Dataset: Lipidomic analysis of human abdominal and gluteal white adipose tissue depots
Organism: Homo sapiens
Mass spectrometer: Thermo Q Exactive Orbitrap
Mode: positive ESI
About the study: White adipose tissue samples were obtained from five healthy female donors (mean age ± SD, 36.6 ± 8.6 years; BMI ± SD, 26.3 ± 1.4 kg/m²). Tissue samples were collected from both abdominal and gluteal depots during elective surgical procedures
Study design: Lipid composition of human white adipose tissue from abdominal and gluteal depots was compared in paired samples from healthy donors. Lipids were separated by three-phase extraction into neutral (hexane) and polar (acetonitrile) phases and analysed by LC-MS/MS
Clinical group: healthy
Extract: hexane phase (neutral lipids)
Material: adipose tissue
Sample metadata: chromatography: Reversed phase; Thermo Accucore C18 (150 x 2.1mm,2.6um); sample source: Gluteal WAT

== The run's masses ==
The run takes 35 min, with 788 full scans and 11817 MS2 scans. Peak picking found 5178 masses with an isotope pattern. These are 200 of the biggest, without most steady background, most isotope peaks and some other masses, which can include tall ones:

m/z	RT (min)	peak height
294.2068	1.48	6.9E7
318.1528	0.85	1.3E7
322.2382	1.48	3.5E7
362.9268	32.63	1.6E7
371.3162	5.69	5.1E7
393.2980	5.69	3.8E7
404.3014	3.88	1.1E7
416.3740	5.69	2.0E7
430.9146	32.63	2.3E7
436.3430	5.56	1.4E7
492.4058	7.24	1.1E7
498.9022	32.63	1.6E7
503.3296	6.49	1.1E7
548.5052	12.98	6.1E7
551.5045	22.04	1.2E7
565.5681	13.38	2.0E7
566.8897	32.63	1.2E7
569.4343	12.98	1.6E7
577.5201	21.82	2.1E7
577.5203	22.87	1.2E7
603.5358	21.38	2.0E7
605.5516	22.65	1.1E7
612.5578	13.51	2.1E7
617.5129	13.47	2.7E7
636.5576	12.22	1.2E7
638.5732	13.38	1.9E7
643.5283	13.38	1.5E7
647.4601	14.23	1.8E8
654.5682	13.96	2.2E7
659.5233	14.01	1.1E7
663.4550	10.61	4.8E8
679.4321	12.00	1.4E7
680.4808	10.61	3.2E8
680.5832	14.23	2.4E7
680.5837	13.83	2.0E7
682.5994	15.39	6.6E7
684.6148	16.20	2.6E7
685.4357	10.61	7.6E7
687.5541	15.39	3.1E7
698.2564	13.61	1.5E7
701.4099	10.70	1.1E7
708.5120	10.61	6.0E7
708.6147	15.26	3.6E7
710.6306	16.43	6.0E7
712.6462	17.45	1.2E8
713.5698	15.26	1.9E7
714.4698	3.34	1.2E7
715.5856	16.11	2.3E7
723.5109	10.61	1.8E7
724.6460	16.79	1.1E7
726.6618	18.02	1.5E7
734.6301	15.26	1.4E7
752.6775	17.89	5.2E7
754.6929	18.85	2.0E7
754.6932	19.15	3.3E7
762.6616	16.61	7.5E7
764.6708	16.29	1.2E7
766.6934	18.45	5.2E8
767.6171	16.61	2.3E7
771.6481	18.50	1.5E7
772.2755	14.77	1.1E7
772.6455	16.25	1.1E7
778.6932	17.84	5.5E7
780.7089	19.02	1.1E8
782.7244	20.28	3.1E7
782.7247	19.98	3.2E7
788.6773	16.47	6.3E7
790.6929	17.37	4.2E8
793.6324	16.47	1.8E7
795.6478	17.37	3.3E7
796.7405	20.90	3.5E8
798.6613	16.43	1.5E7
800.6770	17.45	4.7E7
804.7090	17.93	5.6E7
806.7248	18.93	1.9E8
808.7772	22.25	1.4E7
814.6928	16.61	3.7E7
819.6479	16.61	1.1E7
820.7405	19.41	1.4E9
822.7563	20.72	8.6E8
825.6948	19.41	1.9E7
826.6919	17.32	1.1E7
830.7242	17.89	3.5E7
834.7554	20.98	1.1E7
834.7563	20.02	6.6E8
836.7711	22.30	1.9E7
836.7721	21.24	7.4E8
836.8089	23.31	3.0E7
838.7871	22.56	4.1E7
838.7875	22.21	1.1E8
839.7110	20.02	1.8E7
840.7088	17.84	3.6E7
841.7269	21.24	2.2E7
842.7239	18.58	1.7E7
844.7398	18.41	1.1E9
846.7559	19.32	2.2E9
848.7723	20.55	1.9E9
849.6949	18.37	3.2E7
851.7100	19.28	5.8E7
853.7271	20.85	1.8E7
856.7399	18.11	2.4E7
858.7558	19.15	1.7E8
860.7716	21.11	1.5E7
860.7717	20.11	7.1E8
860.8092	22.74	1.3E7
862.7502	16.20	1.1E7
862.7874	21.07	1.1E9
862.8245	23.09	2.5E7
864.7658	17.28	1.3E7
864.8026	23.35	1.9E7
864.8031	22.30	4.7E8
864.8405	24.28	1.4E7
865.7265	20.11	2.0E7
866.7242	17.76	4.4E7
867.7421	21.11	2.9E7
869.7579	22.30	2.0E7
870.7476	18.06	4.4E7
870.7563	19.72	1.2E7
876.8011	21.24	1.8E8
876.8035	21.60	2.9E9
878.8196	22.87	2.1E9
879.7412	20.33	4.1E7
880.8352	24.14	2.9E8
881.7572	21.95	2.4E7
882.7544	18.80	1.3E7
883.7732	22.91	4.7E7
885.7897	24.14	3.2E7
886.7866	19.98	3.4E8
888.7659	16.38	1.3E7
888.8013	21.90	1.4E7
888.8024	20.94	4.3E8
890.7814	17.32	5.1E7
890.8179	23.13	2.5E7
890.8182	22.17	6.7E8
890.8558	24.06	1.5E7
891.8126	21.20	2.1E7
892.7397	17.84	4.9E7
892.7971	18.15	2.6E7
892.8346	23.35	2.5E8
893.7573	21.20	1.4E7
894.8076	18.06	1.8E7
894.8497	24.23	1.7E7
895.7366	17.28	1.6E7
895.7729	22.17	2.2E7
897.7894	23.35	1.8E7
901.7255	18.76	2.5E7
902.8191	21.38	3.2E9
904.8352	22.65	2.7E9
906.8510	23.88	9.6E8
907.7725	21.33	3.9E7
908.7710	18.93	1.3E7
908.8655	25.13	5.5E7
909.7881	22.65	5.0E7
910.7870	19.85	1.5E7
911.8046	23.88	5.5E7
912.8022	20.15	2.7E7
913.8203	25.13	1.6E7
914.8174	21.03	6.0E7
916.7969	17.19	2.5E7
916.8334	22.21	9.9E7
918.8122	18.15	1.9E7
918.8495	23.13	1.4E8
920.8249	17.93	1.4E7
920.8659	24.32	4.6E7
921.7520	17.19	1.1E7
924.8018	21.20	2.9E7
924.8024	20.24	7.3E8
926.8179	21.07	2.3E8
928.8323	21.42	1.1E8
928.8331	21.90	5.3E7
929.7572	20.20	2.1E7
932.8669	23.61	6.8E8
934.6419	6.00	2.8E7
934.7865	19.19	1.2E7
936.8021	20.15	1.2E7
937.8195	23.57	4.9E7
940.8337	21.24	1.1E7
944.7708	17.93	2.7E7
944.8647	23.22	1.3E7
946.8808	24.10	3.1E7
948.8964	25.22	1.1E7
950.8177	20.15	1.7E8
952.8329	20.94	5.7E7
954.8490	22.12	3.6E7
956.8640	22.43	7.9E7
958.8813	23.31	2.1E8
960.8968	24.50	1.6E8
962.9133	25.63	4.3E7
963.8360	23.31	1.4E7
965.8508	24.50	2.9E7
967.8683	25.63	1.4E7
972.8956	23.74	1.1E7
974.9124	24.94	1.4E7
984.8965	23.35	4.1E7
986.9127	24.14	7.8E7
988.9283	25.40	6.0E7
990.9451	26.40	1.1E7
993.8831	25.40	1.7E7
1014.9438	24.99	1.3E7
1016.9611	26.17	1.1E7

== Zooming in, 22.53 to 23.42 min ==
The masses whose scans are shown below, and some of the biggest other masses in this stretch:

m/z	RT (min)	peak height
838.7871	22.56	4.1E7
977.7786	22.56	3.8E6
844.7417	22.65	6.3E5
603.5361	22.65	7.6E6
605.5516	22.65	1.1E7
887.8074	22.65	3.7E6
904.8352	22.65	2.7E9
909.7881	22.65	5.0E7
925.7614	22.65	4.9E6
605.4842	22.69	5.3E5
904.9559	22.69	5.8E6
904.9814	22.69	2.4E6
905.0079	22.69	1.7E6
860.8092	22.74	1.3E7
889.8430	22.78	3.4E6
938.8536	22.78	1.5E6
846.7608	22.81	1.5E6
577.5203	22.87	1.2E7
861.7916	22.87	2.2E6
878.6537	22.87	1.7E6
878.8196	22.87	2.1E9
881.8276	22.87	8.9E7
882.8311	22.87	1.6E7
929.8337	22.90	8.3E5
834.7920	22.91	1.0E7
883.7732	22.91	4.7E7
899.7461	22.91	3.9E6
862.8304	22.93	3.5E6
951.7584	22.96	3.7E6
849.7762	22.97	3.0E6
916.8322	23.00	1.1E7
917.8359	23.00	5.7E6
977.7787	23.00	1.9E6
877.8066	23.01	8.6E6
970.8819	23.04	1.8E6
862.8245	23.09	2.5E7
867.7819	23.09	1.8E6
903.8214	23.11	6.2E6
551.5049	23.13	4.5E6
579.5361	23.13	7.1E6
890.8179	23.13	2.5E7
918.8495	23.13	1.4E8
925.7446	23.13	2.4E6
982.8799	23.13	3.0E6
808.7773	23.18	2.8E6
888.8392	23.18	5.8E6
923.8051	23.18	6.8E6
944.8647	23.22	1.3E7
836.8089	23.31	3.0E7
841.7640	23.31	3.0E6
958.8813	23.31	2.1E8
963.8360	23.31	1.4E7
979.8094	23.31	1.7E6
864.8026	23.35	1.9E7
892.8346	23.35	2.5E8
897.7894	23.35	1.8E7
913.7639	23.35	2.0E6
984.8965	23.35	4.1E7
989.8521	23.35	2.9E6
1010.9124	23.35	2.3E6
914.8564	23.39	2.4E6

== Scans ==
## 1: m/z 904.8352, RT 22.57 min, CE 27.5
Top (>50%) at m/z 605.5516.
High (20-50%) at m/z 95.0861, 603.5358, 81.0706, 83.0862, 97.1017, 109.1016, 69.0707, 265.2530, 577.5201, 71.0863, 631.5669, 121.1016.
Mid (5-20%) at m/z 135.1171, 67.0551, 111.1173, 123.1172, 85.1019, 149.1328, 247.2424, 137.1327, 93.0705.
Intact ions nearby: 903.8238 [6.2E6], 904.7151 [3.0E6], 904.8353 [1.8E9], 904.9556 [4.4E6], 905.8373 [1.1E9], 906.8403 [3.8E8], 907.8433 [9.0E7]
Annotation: Level 3: TG 54:2 | C57H106O6 | [M+NH4]+.
Assigned peaks: m/z 631.5669 C41H75O4+; m/z 605.5516 C39H73O4+; m/z 603.5358 C39H71O4+; m/z 577.5201 C37H69O4+; m/z 265.2530 C18H33O+; m/z 247.2424 C18H31+; m/z 111.1173 C8H15+; m/z 109.1016 C8H13+; m/z 97.1017 C7H13+; m/z 95.0861 C7H11+; m/z 93.0705 C7H9+; m/z 85.1019 C6H13+; m/z 83.0862 C6H11+; m/z 81.0706 C6H9+; m/z 71.0863 C5H11+; m/z 69.0707 C5H9+; m/z 67.0551 C5H7+

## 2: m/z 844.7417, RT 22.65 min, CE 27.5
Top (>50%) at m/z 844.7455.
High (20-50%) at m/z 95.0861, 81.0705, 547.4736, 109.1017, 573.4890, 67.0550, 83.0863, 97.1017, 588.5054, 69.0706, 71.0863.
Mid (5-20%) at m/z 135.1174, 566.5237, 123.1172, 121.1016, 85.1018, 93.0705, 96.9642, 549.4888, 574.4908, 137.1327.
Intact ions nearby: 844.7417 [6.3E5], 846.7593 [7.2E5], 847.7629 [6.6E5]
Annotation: Best ion formula, uncertain: C53H98NO6+.
Assigned peaks: m/z 844.7455 C53H98NO6+ (precursor); m/z 573.4890 C37H65O4+; m/z 549.4888 C35H65O4+; m/z 547.4736 C35H63O4+; m/z 109.1017 C8H13+; m/z 97.1017 C7H13+; m/z 95.0861 C7H11+; m/z 93.0705 C7H9+; m/z 85.1018 C6H13+; m/z 83.0863 C6H11+; m/z 81.0705 C6H9+; m/z 71.0863 C5H11+; m/z 69.0706 C5H9+; m/z 67.0550 C5H7+

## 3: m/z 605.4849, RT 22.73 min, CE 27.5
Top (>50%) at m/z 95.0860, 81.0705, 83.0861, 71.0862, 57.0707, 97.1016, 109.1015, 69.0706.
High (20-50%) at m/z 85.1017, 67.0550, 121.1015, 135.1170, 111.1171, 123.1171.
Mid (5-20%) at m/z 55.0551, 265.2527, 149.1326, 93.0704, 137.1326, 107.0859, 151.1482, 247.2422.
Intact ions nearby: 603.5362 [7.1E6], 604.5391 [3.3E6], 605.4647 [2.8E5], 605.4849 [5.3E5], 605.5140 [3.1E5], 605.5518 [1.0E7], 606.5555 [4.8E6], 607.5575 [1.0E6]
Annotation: Fragments with one fitting formula: 111.1171 C8H15+, 109.1015 C8H13+, 107.0859 C8H11+, 97.1016 C7H13+, 95.0860 C7H11+, 93.0704 C7H9+, 85.1017 C6H13+, 83.0861 C6H11+, 81.0705 C6H9+, 71.0862 C5H11+, 69.0706 C5H9+, 67.0550 C5H7+, 57.0707 C4H9+, 55.0551 C4H7+. Candidate ion formulas, none certain: C43H61N2+ 0.09. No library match. The spectrum may be mixed.

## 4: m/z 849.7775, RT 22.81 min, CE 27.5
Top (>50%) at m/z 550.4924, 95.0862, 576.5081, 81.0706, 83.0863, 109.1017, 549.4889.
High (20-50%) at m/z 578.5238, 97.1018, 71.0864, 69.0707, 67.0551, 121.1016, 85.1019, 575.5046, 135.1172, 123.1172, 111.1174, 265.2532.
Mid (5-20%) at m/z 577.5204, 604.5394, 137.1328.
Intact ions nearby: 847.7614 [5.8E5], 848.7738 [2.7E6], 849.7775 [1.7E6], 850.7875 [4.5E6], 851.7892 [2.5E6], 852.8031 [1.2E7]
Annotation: The ion is C53H102NO6+. What was isolated is the M+1 isotope of that ion. (p = 0.98)

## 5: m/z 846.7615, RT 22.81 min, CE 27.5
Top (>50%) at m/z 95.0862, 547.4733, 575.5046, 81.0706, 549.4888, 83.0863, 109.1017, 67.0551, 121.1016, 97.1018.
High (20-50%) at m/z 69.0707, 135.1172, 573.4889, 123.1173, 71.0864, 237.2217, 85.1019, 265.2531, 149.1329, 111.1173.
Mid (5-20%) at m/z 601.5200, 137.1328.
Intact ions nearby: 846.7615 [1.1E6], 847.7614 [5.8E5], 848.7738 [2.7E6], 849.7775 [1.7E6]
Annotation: Fragments with one fitting formula: 111.1173 C8H15+, 109.1017 C8H13+, 97.1018 C7H13+, 95.0862 C7H11+, 85.1019 C6H13+, 83.0863 C6H11+, 81.0706 C6H9+, 71.0864 C5H11+, 69.0707 C5H9+, 67.0551 C5H7+. Formula: undetermined. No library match.

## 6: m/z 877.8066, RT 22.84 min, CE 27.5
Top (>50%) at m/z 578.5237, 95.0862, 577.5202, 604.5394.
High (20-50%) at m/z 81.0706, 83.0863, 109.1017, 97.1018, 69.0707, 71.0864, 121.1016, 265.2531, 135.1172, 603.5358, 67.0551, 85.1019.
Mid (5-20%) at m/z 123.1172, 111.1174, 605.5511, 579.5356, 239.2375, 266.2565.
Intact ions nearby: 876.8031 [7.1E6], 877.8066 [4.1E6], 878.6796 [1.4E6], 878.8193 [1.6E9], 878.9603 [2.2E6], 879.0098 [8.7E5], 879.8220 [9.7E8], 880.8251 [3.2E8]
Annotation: The ion is C55H106NO6+. What was isolated is the M+1 isotope of that ion. (p = 0.98)

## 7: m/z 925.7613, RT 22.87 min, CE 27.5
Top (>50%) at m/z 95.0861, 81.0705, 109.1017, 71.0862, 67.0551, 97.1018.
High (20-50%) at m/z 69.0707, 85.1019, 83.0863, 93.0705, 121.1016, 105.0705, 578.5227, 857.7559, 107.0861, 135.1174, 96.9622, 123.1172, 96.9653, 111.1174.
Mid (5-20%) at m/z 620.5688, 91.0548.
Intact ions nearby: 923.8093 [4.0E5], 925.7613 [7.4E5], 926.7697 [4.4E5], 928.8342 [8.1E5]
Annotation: This mass peaks at the same time as that of scan 1, and together they fit one molecule, C57H106O6, as [M+NH4]+ there and [M+K]+ here. So this ion is probably C57H106KO6+.
Assigned peaks: m/z 620.5688 C42H77K+•; m/z 578.5227 C39H71K+•; m/z 111.1174 C8H15+; m/z 109.1017 C8H13+; m/z 107.0861 C8H11+; m/z 105.0705 C8H9+; m/z 97.1018 C7H13+; m/z 95.0861 C7H11+; m/z 93.0705 C7H9+; m/z 91.0548 C7H7+; m/z 85.1019 C6H13+; m/z 83.0863 C6H11+; m/z 81.0705 C6H9+; m/z 71.0862 C5H11+; m/z 69.0707 C5H9+; m/z 67.0551 C5H7+

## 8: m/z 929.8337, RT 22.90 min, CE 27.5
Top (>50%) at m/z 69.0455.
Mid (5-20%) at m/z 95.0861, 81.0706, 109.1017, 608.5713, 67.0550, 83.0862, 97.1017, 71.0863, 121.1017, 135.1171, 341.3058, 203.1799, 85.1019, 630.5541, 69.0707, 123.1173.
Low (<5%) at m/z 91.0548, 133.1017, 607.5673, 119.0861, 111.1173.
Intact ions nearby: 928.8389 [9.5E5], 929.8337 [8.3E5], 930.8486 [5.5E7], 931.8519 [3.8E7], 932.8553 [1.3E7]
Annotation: The ion is C59H110NO6+. What was isolated is the M+1 isotope of that ion.

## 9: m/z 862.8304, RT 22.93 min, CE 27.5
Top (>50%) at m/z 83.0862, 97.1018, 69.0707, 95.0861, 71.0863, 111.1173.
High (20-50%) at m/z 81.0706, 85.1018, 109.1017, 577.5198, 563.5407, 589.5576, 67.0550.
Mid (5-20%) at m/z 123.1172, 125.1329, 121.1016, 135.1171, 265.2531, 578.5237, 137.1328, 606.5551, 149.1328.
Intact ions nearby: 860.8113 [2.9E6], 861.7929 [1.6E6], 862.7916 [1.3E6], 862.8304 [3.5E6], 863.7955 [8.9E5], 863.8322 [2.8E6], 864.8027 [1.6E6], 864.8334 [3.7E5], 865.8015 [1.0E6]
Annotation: Fragments with one fitting formula: 125.1329 C9H17+, 111.1173 C8H15+, 109.1017 C8H13+, 97.1018 C7H13+, 95.0861 C7H11+, 85.1018 C6H13+, 83.0862 C6H11+, 81.0706 C6H9+, 71.0863 C5H11+, 69.0707 C5H9+, 67.0550 C5H7+. Formula: undetermined. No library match.

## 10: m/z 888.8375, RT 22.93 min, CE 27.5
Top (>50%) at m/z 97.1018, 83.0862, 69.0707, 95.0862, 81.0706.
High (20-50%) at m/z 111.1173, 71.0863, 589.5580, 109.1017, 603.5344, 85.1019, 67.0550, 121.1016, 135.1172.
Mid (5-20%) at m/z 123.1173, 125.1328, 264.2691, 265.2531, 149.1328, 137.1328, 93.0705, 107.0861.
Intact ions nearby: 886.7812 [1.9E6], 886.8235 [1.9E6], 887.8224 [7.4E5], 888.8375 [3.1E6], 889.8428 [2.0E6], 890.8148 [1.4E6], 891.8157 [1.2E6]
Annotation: Best ion formula, uncertain: C57H110NO5+.
Assigned peaks: m/z 589.5580 C39H73O3+; m/z 265.2531 C18H33O+; m/z 264.2691 C18H34N+; m/z 125.1328 C9H17+; m/z 111.1173 C8H15+; m/z 109.1017 C8H13+; m/z 107.0861 C8H11+; m/z 97.1018 C7H13+; m/z 95.0862 C7H11+; m/z 93.0705 C7H9+; m/z 85.1019 C6H13+; m/z 83.0862 C6H11+; m/z 81.0706 C6H9+; m/z 71.0863 C5H11+; m/z 69.0707 C5H9+; m/z 67.0550 C5H7+

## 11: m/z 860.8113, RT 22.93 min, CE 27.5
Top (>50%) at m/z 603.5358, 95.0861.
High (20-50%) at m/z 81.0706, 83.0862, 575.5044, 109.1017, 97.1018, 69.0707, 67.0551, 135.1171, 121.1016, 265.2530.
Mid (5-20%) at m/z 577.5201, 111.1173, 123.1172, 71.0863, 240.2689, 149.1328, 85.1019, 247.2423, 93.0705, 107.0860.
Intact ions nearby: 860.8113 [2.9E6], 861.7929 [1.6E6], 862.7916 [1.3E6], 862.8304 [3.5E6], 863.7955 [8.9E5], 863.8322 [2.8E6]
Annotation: Likely formula C55H102O5 ([M+NH4]+, ion C55H106NO5+). (p = 0.82).
Assigned peaks: m/z 603.5358 C39H71O4+; m/z 577.5201 C37H69O4+; m/z 575.5044 C37H67O4+; m/z 265.2530 C18H33O+; m/z 247.2423 C18H31+; m/z 240.2689 C16H34N+; m/z 111.1173 C8H15+; m/z 109.1017 C8H13+; m/z 107.0860 C8H11+; m/z 97.1018 C7H13+; m/z 95.0861 C7H11+; m/z 93.0705 C7H9+; m/z 85.1019 C6H13+; m/z 83.0862 C6H11+; m/z 81.0706 C6H9+; m/z 71.0863 C5H11+; m/z 69.0707 C5H9+; m/z 67.0551 C5H7+

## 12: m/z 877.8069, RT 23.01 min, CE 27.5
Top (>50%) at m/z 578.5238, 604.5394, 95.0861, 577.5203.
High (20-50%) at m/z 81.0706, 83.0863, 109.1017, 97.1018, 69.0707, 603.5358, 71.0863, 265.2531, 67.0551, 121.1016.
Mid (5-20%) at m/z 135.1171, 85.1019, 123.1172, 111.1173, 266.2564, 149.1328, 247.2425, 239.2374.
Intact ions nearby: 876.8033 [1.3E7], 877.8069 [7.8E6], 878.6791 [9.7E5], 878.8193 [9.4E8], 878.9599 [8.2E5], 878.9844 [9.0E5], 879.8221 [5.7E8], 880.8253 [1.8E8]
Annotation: The ion is C55H106NO6+. (p = 0.95) Likely class: Glycerolipids. What was isolated is the M+1 isotope of that ion.

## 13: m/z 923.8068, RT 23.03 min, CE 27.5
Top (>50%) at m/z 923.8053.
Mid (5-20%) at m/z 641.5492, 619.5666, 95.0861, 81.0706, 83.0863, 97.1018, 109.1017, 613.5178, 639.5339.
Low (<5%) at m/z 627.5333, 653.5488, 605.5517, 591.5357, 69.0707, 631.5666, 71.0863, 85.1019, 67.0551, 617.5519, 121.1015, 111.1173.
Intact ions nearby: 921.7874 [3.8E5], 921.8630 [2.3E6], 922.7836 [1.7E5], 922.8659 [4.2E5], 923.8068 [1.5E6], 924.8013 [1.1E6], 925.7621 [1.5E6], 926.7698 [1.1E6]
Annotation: Likely formula C58H108O6 ([M+Na]+, ion C58H108NaO6+). (p = 0.82). Likely class: Glycerolipids.
Assigned peaks: m/z 923.8053 C58H108NaO6+ (precursor); m/z 653.5488 C41H74NaO4+; m/z 641.5492 C40H74NaO4+; m/z 639.5339 C40H72NaO4+; m/z 631.5666 C39H76NaO4+; m/z 627.5333 C39H72NaO4+; m/z 619.5666 C38H76NaO4+; m/z 613.5178 C38H70NaO4+; m/z 111.1173 C8H15+; m/z 109.1017 C8H13+; m/z 97.1018 C7H13+; m/z 95.0861 C7H11+; m/z 85.1019 C6H13+; m/z 83.0863 C6H11+; m/z 81.0706 C6H9+; m/z 71.0863 C5H11+; m/z 69.0707 C5H9+; m/z 67.0551 C5H7+

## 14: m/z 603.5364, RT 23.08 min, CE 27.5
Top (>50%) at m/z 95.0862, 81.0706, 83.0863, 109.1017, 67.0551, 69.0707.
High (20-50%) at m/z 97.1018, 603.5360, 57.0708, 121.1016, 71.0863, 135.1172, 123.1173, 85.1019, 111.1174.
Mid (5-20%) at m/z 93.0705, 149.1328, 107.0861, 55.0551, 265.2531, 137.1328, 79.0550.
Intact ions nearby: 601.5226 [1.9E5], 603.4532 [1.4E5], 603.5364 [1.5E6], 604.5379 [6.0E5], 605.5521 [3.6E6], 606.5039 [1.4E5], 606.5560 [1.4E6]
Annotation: This mass peaks at the same time as that of scan 1, which has this ion among its fragments, so it may be a piece formed before the scan. Going by this scan only: Best ion formula, uncertain: C39H71O4+. (p = 0.81).
Assigned peaks: m/z 603.5360 C39H71O4+ (precursor); m/z 265.2531 C18H33O+; m/z 111.1174 C8H15+; m/z 109.1017 C8H13+; m/z 107.0861 C8H11+; m/z 97.1018 C7H13+; m/z 95.0862 C7H11+; m/z 93.0705 C7H9+; m/z 85.1019 C6H13+; m/z 83.0863 C6H11+; m/z 81.0706 C6H9+; m/z 79.0550 C6H7+; m/z 71.0863 C5H11+; m/z 69.0707 C5H9+; m/z 67.0551 C5H7+; m/z 57.0708 C4H9+; m/z 55.0551 C4H7+

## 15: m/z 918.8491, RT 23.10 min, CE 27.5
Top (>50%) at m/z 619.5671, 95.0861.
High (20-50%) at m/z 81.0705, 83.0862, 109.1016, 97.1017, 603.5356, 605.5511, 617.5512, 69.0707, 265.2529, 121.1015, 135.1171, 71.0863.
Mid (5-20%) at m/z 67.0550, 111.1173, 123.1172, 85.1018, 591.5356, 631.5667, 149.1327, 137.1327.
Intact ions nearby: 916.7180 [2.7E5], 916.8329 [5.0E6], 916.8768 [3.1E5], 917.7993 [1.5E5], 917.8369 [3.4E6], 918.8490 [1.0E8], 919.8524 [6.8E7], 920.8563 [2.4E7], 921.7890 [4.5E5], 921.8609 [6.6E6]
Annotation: Comes out with scan 13, and the two masses fit one molecule, C58H108O6, as [M+Na]+ there and [M+NH4]+ here. Lipid: TG 55:2 (C58H108O6, [M+NH4]+).
Assigned peaks: m/z 619.5671 C40H75O4+; m/z 617.5512 C40H73O4+; m/z 605.5511 C39H73O4+; m/z 603.5356 C39H71O4+; m/z 591.5356 C38H71O4+; m/z 265.2529 C18H33O+; m/z 111.1173 C8H15+; m/z 109.1016 C8H13+; m/z 97.1017 C7H13+; m/z 95.0861 C7H11+; m/z 85.1018 C6H13+; m/z 83.0862 C6H11+; m/z 81.0705 C6H9+; m/z 71.0863 C5H11+; m/z 69.0707 C5H9+; m/z 67.0550 C5H7+

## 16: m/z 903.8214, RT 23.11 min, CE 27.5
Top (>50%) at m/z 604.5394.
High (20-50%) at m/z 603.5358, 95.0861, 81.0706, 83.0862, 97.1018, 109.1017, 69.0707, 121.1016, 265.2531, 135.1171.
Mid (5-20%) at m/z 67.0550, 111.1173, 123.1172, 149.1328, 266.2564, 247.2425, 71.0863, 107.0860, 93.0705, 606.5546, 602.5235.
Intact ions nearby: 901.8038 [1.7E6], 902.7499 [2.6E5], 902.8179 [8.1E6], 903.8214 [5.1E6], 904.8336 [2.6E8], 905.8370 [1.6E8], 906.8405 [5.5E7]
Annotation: The ion is C57H108NO6+. (p = 0.98) Likely class: Glycerolipids. What was isolated is the M+1 isotope of that ion.

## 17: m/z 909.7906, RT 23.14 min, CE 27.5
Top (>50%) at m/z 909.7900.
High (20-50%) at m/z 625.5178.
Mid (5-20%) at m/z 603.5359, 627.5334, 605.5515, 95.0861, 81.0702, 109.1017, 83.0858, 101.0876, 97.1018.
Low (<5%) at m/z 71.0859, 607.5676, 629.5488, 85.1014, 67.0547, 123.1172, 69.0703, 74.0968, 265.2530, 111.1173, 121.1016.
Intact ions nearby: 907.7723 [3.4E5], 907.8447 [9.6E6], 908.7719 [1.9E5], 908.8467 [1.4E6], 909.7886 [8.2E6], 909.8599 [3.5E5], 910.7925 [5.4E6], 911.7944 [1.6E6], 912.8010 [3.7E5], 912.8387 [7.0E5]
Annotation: This mass peaks at the same time as that of scan 1, and the two masses fit one molecule, C57H106O6, as [M+NH4]+ there and [M+Na]+ here. The ion is then C57H106NaO6+.
Assigned peaks: m/z 909.7900 C57H106NaO6+ (precursor); m/z 629.5488 C39H74NaO4+; m/z 627.5334 C39H72NaO4+; m/z 625.5178 C39H70NaO4+; m/z 265.2530 C18H33O+; m/z 111.1173 C8H15+; m/z 109.1017 C8H13+; m/z 97.1018 C7H13+; m/z 95.0861 C7H11+; m/z 85.1014 C6H13+; m/z 83.0858 C6H11+; m/z 81.0702 C6H9+; m/z 71.0859 C5H11+; m/z 69.0703 C5H9+; m/z 67.0547 C5H7+

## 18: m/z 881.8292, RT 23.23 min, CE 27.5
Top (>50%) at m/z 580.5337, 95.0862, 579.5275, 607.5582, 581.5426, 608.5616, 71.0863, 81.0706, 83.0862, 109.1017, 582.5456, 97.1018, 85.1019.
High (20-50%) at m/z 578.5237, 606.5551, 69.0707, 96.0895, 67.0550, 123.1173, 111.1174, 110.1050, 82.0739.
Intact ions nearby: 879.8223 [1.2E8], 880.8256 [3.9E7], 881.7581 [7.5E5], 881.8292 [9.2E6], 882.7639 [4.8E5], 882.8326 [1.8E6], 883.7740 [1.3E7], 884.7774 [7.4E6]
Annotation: Best ion formula, uncertain: C54H109N2O6+. This ion alone may not settle the call. (p = 0.89).
Assigned peaks: m/z 580.5337 C36H70NO4+; m/z 111.1174 C8H15+; m/z 109.1017 C8H13+; m/z 97.1018 C7H13+; m/z 95.0862 C7H11+; m/z 85.1019 C6H13+; m/z 83.0862 C6H11+; m/z 81.0706 C6H9+; m/z 71.0863 C5H11+; m/z 69.0707 C5H9+; m/z 67.0550 C5H7+

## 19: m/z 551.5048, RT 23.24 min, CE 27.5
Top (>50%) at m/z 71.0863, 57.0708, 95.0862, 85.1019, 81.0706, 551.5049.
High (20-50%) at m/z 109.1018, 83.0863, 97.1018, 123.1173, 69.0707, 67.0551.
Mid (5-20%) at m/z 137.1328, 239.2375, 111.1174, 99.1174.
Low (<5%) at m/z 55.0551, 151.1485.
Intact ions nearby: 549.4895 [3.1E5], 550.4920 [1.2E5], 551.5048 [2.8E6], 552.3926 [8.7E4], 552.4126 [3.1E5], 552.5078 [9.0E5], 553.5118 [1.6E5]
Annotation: Best ion formula, uncertain: C35H67O4+.
Assigned peaks: m/z 551.5049 C35H67O4+ (precursor); m/z 239.2375 C16H31O+; m/z 151.1485 C11H19+; m/z 111.1174 C8H15+; m/z 109.1018 C8H13+; m/z 99.1174 C7H15+; m/z 97.1018 C7H13+; m/z 95.0862 C7H11+; m/z 85.1019 C6H13+; m/z 83.0863 C6H11+; m/z 81.0706 C6H9+; m/z 71.0863 C5H11+; m/z 69.0707 C5H9+; m/z 67.0551 C5H7+; m/z 57.0708 C4H9+; m/z 55.0551 C4H7+

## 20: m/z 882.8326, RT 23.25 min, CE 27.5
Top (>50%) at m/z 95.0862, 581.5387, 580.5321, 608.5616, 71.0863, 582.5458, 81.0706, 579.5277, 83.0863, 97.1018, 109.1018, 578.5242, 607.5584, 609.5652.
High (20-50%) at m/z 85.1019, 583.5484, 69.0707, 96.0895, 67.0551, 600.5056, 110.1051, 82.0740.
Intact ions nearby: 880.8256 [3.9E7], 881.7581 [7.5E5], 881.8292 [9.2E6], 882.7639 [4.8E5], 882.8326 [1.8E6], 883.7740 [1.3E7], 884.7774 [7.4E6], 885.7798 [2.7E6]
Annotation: Fragments with one fitting formula: 109.1018 C8H13+, 97.1018 C7H13+, 95.0862 C7H11+, 85.1019 C6H13+, 83.0863 C6H11+, 81.0706 C6H9+, 71.0863 C5H11+, 69.0707 C5H9+, 67.0551 C5H7+. Formula: undetermined. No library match.

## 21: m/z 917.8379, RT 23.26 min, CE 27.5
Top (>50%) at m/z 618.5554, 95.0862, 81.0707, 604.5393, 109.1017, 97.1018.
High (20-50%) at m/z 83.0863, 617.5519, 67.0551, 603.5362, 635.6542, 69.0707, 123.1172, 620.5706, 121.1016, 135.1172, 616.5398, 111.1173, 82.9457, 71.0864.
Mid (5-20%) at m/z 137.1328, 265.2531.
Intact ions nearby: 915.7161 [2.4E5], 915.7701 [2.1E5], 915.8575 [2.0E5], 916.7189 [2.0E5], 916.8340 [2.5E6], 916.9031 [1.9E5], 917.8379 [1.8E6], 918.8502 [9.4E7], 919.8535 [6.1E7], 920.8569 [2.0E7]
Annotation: The ion is C58H110NO6+. (p = 0.98) Likely class: Glycerolipids. What was isolated is the M+1 isotope of that ion.

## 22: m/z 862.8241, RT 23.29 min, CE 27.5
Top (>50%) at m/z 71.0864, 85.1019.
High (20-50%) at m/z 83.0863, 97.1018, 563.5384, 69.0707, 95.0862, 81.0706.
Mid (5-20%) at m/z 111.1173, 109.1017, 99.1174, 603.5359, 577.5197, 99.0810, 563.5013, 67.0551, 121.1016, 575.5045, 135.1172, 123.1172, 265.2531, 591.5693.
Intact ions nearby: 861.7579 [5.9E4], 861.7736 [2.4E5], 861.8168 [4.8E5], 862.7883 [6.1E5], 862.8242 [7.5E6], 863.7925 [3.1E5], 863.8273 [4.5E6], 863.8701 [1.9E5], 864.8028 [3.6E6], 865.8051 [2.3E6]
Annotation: Best ion formula, uncertain: C55H108NO5+.
Assigned peaks: m/z 577.5197 C37H69O4+; m/z 265.2531 C18H33O+; m/z 111.1173 C8H15+; m/z 109.1017 C8H13+; m/z 99.1174 C7H15+; m/z 99.0810 C6H11O+; m/z 97.1018 C7H13+; m/z 95.0862 C7H11+; m/z 85.1019 C6H13+; m/z 83.0863 C6H11+; m/z 81.0706 C6H9+; m/z 71.0864 C5H11+; m/z 69.0707 C5H9+; m/z 67.0551 C5H7+

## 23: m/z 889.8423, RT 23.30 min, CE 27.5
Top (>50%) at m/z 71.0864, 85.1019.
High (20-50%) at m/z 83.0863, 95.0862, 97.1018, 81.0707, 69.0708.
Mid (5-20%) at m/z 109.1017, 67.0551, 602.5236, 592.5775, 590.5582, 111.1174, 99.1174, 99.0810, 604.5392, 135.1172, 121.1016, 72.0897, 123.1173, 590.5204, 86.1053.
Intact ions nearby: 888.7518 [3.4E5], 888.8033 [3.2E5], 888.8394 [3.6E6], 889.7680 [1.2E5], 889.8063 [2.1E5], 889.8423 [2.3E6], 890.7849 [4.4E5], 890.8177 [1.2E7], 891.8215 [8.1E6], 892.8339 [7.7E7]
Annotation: Best ion formula, uncertain: C57H110NO5+.

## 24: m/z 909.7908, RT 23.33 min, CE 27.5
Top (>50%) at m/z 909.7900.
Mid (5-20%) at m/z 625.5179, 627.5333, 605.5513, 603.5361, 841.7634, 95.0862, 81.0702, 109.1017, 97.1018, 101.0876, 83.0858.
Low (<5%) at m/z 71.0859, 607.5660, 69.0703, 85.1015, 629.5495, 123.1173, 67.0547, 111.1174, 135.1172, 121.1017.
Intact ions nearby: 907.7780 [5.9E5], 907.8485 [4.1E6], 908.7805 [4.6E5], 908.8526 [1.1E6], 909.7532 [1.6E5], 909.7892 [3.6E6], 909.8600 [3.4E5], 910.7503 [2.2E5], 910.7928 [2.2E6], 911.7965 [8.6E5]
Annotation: This mass peaks at the same time as that of scan 1, and the two masses fit one molecule, C57H106O6, as [M+NH4]+ there and [M+Na]+ here. That would make the ion C57H106NaO6+.
Assigned peaks: m/z 909.7900 C57H106NaO6+ (precursor); m/z 841.7634 C53H102NaO5+ (loss of C4H4O); m/z 629.5495 C39H74NaO4+; m/z 627.5333 C39H72NaO4+; m/z 625.5179 C39H70NaO4+; m/z 607.5660 C37H76NaO4+; m/z 111.1174 C8H15+; m/z 109.1017 C8H13+; m/z 97.1018 C7H13+; m/z 95.0862 C7H11+; m/z 85.1015 C6H13+; m/z 83.0858 C6H11+; m/z 81.0702 C6H9+; m/z 71.0859 C5H11+; m/z 69.0703 C5H9+; m/z 67.0547 C5H7+

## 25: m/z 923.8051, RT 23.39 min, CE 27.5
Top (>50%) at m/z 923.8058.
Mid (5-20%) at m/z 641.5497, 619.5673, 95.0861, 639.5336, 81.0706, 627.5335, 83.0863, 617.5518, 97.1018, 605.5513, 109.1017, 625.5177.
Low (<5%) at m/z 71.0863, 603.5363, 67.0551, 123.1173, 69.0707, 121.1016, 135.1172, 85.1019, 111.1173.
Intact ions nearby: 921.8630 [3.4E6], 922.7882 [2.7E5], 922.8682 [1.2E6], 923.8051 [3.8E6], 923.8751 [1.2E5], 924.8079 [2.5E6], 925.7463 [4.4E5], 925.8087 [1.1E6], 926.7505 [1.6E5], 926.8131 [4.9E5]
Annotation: This mass peaks at the same time as that of scan 15, and together they fit one molecule, C58H108O6, as [M+NH4]+ there and [M+Na]+ here. The ion is then C58H108NaO6+.
Assigned peaks: m/z 923.8058 C58H108NaO6+ (precursor); m/z 641.5497 C40H74NaO4+; m/z 639.5336 C40H72NaO4+; m/z 627.5335 C39H72NaO4+; m/z 625.5177 C39H70NaO4+; m/z 111.1173 C8H15+; m/z 109.1017 C8H13+; m/z 97.1018 C7H13+; m/z 95.0861 C7H11+; m/z 85.1019 C6H13+; m/z 83.0863 C6H11+; m/z 81.0706 C6H9+; m/z 71.0863 C5H11+; m/z 69.0707 C5H9+; m/z 67.0551 C5H7+

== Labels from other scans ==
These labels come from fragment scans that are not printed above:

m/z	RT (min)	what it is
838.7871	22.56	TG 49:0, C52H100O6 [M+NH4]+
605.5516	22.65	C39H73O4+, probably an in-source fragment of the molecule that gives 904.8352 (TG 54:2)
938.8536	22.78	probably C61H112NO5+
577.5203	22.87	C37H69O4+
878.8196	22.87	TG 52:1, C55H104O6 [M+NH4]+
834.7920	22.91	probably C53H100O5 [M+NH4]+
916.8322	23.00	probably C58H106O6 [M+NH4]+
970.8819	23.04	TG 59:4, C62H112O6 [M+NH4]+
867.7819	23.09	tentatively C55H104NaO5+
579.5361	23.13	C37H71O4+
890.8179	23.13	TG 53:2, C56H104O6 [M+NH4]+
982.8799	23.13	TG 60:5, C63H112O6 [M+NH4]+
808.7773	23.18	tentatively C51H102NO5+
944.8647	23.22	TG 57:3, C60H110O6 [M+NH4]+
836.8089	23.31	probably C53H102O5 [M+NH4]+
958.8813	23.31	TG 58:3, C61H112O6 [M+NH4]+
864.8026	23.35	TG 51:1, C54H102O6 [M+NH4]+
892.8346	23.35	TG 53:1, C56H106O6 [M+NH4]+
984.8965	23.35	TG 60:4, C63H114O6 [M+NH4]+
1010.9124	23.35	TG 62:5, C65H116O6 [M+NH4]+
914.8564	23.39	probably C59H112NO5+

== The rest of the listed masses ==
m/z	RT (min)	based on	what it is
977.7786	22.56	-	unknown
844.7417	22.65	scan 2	tentatively C53H98NO6+
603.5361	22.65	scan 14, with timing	C39H71O4+, probably an in-source fragment of the molecule that gives 904.8352 (TG 54:2)
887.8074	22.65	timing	probably [M+H]+ of the molecule that gives 904.8352 (TG 54:2)
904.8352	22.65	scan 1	TG 54:2, C57H106O6 [M+NH4]+
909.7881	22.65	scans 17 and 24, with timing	probably [M+Na]+ of the molecule that gives 904.8352 (TG 54:2)
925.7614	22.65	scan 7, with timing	probably [M+K]+ of the molecule that gives 904.8352 (TG 54:2)
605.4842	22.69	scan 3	unknown
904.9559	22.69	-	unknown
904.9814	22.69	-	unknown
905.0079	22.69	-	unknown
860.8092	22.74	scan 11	probably C55H102O5 [M+NH4]+
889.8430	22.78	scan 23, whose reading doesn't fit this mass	unknown
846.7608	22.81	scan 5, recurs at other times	unknown (perhaps background, or a peak's tail)
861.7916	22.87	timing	probably [M+H]+ of the molecule that gives 878.8196 (TG 52:1)
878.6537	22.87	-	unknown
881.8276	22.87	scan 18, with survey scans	probably an isotope peak of 878.8196, and not the ion that its scan alone suggests
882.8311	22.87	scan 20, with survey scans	probably an isotope peak of 878.8196
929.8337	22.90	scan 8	perhaps an isotope peak of C59H110NO6+
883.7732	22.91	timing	probably [M+Na]+ of the molecule that gives 878.8196 (TG 52:1)
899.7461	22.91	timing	probably [M+K]+ of the molecule that gives 878.8196 (TG 52:1)
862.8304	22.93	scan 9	unknown
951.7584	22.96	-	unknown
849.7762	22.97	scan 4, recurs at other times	perhaps an isotope peak of C53H102NO6+ (perhaps background, or a peak's tail)
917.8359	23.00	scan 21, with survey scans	probably an isotope peak of 916.8322
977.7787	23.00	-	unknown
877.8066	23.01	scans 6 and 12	perhaps an isotope peak of C55H106NO6+
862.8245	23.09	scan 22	tentatively C55H108NO5+
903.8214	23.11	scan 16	perhaps an isotope peak of C57H108NO6+
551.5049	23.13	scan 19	tentatively C35H67O4+
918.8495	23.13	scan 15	TG 55:2, C58H108O6 [M+NH4]+
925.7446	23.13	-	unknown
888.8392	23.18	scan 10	tentatively C57H110NO5+
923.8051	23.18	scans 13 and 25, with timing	probably [M+Na]+ of the molecule that gives 918.8495 (TG 55:2)
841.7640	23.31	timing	probably [M+Na]+ of the molecule that gives 836.8089 (C53H102O5)
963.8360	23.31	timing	probably [M+Na]+ of the molecule that gives 958.8813 (TG 58:3)
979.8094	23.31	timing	probably [M+K]+ of the molecule that gives 958.8813 (TG 58:3)
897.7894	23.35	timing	probably [M+Na]+ of the molecule that gives 892.8346 (TG 53:1)
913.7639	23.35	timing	probably [M+K]+ of the molecule that gives 892.8346 (TG 53:1)
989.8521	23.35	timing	probably [M+Na]+ of the molecule that gives 984.8965 (TG 60:4)

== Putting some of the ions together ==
- At 22.65 min, 6 masses probably come from one molecule, TG 54:2 (C57H106O6): 904.8352 [M+NH4]+, 887.8074 [M+H]+, 909.7881 [M+Na]+, 925.7614 [M+K]+, 603.5361 fragment and 605.5516 fragment.
- At 22.87 min, 4 masses probably come from one molecule, TG 52:1 (C55H104O6): 878.8196 [M+NH4]+, 861.7916 [M+H]+, 883.7732 [M+Na]+ and 899.7461 [M+K]+.
- At 23.13 min, 2 masses probably come from one molecule, TG 55:2 (C58H108O6): 918.8495 [M+NH4]+ and 923.8051 [M+Na]+.
- At 23.31 min, 3 masses probably come from one molecule, TG 58:3 (C61H112O6): 958.8813 [M+NH4]+, 963.8360 [M+Na]+ and 979.8094 [M+K]+.
- At 23.31 min, 2 masses probably come from one molecule, C53H102O5: 836.8089 [M+NH4]+ and 841.7640 [M+Na]+.
- At 23.35 min, 3 masses probably come from one molecule, TG 53:1 (C56H106O6): 892.8346 [M+NH4]+, 897.7894 [M+Na]+ and 913.7639 [M+K]+.
- At 23.35 min, 2 masses probably come from one molecule, TG 60:4 (C63H114O6): 984.8965 [M+NH4]+ and 989.8521 [M+Na]+.